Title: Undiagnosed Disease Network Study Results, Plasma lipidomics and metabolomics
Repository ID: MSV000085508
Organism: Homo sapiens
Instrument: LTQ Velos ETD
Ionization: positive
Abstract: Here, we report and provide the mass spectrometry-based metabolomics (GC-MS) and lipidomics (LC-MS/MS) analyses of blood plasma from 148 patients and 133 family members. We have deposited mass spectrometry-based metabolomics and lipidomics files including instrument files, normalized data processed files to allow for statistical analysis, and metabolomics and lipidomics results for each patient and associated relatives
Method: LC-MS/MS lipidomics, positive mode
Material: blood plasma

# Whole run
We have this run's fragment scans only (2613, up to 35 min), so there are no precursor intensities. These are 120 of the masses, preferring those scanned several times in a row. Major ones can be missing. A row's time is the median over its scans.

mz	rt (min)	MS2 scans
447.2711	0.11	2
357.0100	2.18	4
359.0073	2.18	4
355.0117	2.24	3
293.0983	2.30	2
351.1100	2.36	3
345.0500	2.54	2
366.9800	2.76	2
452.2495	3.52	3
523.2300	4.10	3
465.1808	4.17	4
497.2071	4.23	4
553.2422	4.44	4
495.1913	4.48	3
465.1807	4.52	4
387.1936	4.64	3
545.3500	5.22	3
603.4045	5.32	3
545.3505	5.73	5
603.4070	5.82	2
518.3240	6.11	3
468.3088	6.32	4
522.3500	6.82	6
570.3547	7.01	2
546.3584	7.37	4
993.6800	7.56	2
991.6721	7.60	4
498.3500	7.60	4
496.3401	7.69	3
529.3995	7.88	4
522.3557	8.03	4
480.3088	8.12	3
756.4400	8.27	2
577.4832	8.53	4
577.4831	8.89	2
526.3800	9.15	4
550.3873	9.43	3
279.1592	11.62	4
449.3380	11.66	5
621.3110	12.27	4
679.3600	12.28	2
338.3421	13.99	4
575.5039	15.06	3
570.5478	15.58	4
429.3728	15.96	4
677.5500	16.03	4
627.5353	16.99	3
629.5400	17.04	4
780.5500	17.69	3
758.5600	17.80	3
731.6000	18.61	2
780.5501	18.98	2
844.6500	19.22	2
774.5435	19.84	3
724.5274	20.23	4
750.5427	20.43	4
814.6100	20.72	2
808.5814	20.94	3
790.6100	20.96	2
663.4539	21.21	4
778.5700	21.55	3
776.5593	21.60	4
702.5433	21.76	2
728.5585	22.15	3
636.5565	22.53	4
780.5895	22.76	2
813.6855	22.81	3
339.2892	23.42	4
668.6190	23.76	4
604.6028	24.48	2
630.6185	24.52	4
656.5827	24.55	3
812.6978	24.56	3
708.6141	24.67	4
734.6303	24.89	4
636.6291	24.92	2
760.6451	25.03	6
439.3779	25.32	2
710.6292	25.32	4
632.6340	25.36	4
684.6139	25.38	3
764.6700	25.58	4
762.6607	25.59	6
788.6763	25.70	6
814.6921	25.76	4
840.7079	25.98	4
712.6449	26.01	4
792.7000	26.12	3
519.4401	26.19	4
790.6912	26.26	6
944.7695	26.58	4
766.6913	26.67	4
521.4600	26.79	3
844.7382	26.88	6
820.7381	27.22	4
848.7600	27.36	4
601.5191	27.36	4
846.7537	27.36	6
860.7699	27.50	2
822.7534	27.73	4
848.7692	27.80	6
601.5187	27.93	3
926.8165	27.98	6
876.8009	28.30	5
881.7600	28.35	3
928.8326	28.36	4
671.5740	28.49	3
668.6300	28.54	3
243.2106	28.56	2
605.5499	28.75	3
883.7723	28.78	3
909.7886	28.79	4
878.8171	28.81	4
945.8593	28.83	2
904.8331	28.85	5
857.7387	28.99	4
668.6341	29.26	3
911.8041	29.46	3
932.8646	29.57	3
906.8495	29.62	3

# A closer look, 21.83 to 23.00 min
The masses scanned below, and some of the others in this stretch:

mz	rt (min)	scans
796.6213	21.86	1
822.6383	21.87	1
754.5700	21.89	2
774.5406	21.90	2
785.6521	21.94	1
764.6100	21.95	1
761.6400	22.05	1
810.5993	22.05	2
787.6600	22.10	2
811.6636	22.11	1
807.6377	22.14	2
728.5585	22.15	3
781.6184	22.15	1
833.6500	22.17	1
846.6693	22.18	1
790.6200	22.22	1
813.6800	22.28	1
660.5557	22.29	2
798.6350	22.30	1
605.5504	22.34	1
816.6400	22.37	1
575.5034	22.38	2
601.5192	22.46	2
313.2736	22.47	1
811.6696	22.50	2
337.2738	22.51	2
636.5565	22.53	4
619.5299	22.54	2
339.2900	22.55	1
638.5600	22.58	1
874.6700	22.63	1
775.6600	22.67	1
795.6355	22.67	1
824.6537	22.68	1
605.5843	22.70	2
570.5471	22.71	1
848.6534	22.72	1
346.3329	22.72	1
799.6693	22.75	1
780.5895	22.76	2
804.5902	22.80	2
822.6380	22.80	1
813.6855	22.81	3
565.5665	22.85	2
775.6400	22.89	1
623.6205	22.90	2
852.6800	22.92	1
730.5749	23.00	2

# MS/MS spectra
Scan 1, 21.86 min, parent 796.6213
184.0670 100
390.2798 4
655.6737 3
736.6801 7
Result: Ion formula probably C46H87NO7P+. Some main peaks are unassigned, so the spectrum may be mixed.

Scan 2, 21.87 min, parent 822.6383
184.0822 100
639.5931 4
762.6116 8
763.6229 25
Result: Ion formula probably C48H89NO7P+. A better scan would help confirm this.

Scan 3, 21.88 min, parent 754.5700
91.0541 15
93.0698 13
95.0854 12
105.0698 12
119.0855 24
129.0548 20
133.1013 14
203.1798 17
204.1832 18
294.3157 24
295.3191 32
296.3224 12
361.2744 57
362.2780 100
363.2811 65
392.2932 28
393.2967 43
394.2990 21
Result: Fragments with one fitting formula: 133.1013 C10H13+, 129.0548 C6H9O3+, 119.0855 C9H11+, 105.0698 C8H9+, 95.0854 C7H11+, 93.0698 C7H9+, 91.0541 C7H7+.

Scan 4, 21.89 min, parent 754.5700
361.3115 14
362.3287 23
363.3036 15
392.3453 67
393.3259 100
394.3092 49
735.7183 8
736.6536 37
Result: Formula candidates: C43H81NO7P+, score 0.14.

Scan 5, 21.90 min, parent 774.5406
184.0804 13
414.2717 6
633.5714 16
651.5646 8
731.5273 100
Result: Ion formula probably C45H77NO7P+.
Assigned peaks:
731.5273: C43H74NO6P+•

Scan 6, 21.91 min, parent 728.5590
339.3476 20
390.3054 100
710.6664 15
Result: The ion is C41H79NO7P+. Confidence 0.92. Likely class: Glycerophospholipids. A better scan would help confirm this.

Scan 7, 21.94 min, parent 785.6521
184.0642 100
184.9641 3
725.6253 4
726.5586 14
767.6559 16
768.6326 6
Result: Likely the lipid SM 40:2;O2 (C45H89N2O6P, [M+H]+). A better scan would help confirm this. Confidence 0.79.

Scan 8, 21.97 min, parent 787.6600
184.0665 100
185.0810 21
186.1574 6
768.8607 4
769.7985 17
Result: Ion formula probably C45H90N2O6P+. The selected precursor is its M+2 isotope peak.

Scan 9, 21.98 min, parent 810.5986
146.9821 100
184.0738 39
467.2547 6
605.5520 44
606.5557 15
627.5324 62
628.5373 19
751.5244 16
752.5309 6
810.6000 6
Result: The ion is C44H86NNaO8P+. A better scan would help confirm this. Confidence 0.91.
Assigned peaks:
810.6000: C44H86NNaO8P+ (precursor)
751.5244: C41H77NaO8P+ loss of C3H9N
605.5520: C39H73O4+
467.2547: C23H41NaO6P+
146.9821: C2H5NaO4P+

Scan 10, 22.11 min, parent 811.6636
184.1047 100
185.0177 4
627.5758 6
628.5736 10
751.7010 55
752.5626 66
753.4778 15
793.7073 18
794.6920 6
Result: The ion is C47H92N2O6P+. A better scan would help confirm this. Some main peaks are unassigned, so the spectrum may be mixed.

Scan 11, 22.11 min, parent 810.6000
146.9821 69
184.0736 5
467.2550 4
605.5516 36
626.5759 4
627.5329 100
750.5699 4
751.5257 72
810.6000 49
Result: Ion formula probably C44H86NNaO8P+. A better scan would help confirm this. Confidence 0.80.
Assigned peaks:
810.6000: C44H86NNaO8P+ (precursor)
751.5257: C41H77NaO8P+ loss of C3H9N
467.2550: C23H41NaO6P+
146.9821: C2H5NaO4P+

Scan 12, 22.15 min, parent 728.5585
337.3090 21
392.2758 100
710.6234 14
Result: The ion is C41H79NO7P+. A better scan would help confirm this.

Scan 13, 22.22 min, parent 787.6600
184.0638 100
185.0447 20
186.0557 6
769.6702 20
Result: A weak lead: SM 40:2;O2, C45H89N2O6P, [M+H]+. The selected precursor is its M+2 isotope peak. Confidence 0.54.

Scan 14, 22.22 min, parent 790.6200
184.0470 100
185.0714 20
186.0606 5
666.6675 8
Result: Ion formula probably C47H84NO8+. A better scan would help confirm this.

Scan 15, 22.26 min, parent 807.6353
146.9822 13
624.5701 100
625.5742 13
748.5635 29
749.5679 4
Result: A weak lead: SM 40:2;O2, C45H89N2O6P, [M+Na]+. Confidence 0.50.
Assigned peaks:
748.5635: C42H80NNaO6P+ loss of C3H9N
146.9822: C2H5NaO4P+

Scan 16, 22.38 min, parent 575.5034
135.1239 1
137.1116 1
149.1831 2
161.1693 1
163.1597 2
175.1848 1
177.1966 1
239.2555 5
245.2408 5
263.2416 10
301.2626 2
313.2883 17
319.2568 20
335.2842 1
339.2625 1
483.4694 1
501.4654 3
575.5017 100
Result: Ion formula probably C37H67O4+. A better scan would help confirm this.

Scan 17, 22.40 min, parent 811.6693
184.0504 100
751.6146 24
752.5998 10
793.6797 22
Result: Likely the lipid SM 42:3;O2 (C47H91N2O6P, [M+H]+). A better scan would help confirm this. Confidence 0.85.
Assigned peaks:
752.5998: C44H83NO6P+ loss of C3H9N
751.6146: C44H84N2O5P+ loss of C3H8O

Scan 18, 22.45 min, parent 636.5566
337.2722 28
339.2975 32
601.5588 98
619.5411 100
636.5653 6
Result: The ion is C39H74NO5+. A better scan would help confirm this. Some main peaks are unassigned, so the spectrum may be mixed.

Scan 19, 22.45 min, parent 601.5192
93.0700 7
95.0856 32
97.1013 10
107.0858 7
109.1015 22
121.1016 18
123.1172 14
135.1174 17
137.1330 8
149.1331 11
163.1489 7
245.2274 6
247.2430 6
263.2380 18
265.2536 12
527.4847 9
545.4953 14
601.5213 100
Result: Likely formula C39H70O5 ([M+H-H2O]+, ion C39H69O4+). Confidence 0.85.
Assigned peaks:
601.5213: C39H69O4+ (precursor)
545.4953: C36H65O3+ loss of C3H4O
527.4847: C36H63O2+ loss of C3H6O2
265.2536: C18H33O+
263.2380: C18H31O+
247.2430: C18H31+
245.2274: C18H29+
163.1489: C12H19+
149.1331: C11H17+
137.1330: C10H17+
135.1174: C10H15+
123.1172: C9H15+
121.1016: C9H13+
109.1015: C8H13+
107.0858: C8H11+
97.1013: C7H13+
95.0856: C7H11+
93.0700: C7H9+

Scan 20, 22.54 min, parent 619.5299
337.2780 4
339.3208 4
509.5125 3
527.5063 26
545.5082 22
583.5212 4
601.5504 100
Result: Ion formula probably C39H71O5+. A better scan would help confirm this. Some main peaks are unassigned, so the spectrum may be mixed.

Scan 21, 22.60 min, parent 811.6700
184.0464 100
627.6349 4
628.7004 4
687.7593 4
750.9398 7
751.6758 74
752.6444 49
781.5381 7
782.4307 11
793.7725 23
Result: Ion formula probably C47H92N2O6P+. A better scan would help confirm this.

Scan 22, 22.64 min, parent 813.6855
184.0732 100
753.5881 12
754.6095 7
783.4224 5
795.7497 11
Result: Likely the lipid SM 42:2;O2 (C47H93N2O6P, [M+H]+). Confidence 0.83.
Assigned peaks:
754.6095: C44H85NO6P+ loss of C3H9N
184.0732: C5H15NO4P+

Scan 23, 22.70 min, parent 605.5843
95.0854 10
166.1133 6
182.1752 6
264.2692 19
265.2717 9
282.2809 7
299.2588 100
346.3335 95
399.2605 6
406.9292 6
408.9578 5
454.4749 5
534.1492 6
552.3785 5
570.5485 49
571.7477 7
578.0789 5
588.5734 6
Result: Reads as inorganic or metal-containing ion. A better scan would help confirm this. Confidence 0.78.

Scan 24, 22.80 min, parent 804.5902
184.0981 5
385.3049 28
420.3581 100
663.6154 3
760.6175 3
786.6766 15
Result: The ion is C47H83NO7P+. Confidence 0.98. Likely class: Glycerophospholipids. A better scan would help confirm this.
Assigned peaks:
420.3581: C23H51NO3P+

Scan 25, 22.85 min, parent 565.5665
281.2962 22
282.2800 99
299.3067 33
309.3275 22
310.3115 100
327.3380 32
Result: The ion is C36H73N2O2+. Confidence 1.00. Likely class: Fatty Acyls.
Assigned peaks:
327.3380: C20H43N2O+
310.3115: C20H40NO+
309.3275: C20H41N2+
299.3067: C18H39N2O+
282.2800: C18H36NO+
281.2962: C18H37N2+

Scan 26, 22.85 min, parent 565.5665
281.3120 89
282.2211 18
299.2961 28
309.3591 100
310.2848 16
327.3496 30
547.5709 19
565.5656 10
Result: The ion is C36H73N2O2+. A better scan would help confirm this. Some main peaks are unassigned, so the spectrum may be mixed.

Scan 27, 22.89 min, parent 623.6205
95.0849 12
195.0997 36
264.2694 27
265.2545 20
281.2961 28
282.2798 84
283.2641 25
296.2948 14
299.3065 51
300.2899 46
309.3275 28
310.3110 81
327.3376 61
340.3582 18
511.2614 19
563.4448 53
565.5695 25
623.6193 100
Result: Reads as inorganic or metal-containing ion. A better scan would help confirm this. Confidence 0.78.

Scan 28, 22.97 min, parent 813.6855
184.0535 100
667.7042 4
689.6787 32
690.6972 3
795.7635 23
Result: Ion formula probably C47H94N2O6P+. A better scan would help confirm this.

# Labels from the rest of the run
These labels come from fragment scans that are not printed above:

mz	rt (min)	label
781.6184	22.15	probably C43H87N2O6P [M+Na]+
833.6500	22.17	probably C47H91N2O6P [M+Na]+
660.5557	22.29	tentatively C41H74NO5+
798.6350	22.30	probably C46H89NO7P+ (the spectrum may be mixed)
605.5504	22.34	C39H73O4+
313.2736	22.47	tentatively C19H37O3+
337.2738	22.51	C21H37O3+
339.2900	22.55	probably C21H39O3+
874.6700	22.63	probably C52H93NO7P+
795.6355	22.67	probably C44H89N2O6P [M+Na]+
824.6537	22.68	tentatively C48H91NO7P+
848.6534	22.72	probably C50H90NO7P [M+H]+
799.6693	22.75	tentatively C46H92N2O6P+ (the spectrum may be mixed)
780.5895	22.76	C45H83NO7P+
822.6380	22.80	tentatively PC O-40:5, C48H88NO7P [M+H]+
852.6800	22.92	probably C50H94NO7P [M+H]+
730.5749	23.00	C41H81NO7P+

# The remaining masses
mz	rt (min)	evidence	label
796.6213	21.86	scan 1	tentatively C46H87NO7P+ (the spectrum may be mixed)
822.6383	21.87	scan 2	tentatively C48H89NO7P+
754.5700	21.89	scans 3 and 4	unassigned
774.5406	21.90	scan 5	tentatively C45H77NO7P+
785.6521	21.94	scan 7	likely SM 40:2;O2, C45H89N2O6P [M+H]+
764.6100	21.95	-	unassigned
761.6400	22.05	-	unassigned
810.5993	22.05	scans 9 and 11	probably C44H86NNaO8P+
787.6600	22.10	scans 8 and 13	perhaps an isotope peak of C45H90N2O6P+
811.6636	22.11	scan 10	probably C47H92N2O6P+ (the spectrum may be mixed)
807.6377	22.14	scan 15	tentatively SM 40:2;O2, C45H89N2O6P [M+Na]+
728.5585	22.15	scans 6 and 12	probably C41H79NO7P+
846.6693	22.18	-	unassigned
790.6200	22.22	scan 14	tentatively C47H84NO8+
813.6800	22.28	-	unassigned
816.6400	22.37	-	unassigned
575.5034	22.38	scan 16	tentatively C37H67O4+
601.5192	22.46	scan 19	probably C39H70O5 [M+H-H2O]+
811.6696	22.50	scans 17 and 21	likely SM 42:3;O2, C47H91N2O6P [M+H]+
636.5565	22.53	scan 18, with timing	probably [M+NH4]+ of the molecule that gives 601.5192 (C39H70O5)
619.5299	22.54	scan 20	tentatively C39H71O5+ (the spectrum may be mixed)
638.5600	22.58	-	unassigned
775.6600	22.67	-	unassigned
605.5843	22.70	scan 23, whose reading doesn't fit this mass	unassigned
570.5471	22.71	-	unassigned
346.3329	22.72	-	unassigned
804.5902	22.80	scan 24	probably C47H83NO7P+
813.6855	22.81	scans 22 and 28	likely SM 42:2;O2, C47H93N2O6P [M+H]+
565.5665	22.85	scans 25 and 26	C36H73N2O2+
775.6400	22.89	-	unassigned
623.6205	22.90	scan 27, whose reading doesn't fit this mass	unassigned

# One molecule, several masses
- At 22.46 min, 2 masses probably come from one molecule, C39H70O5: 601.5192 [M+H-H2O]+ and 636.5565 [M+NH4]+.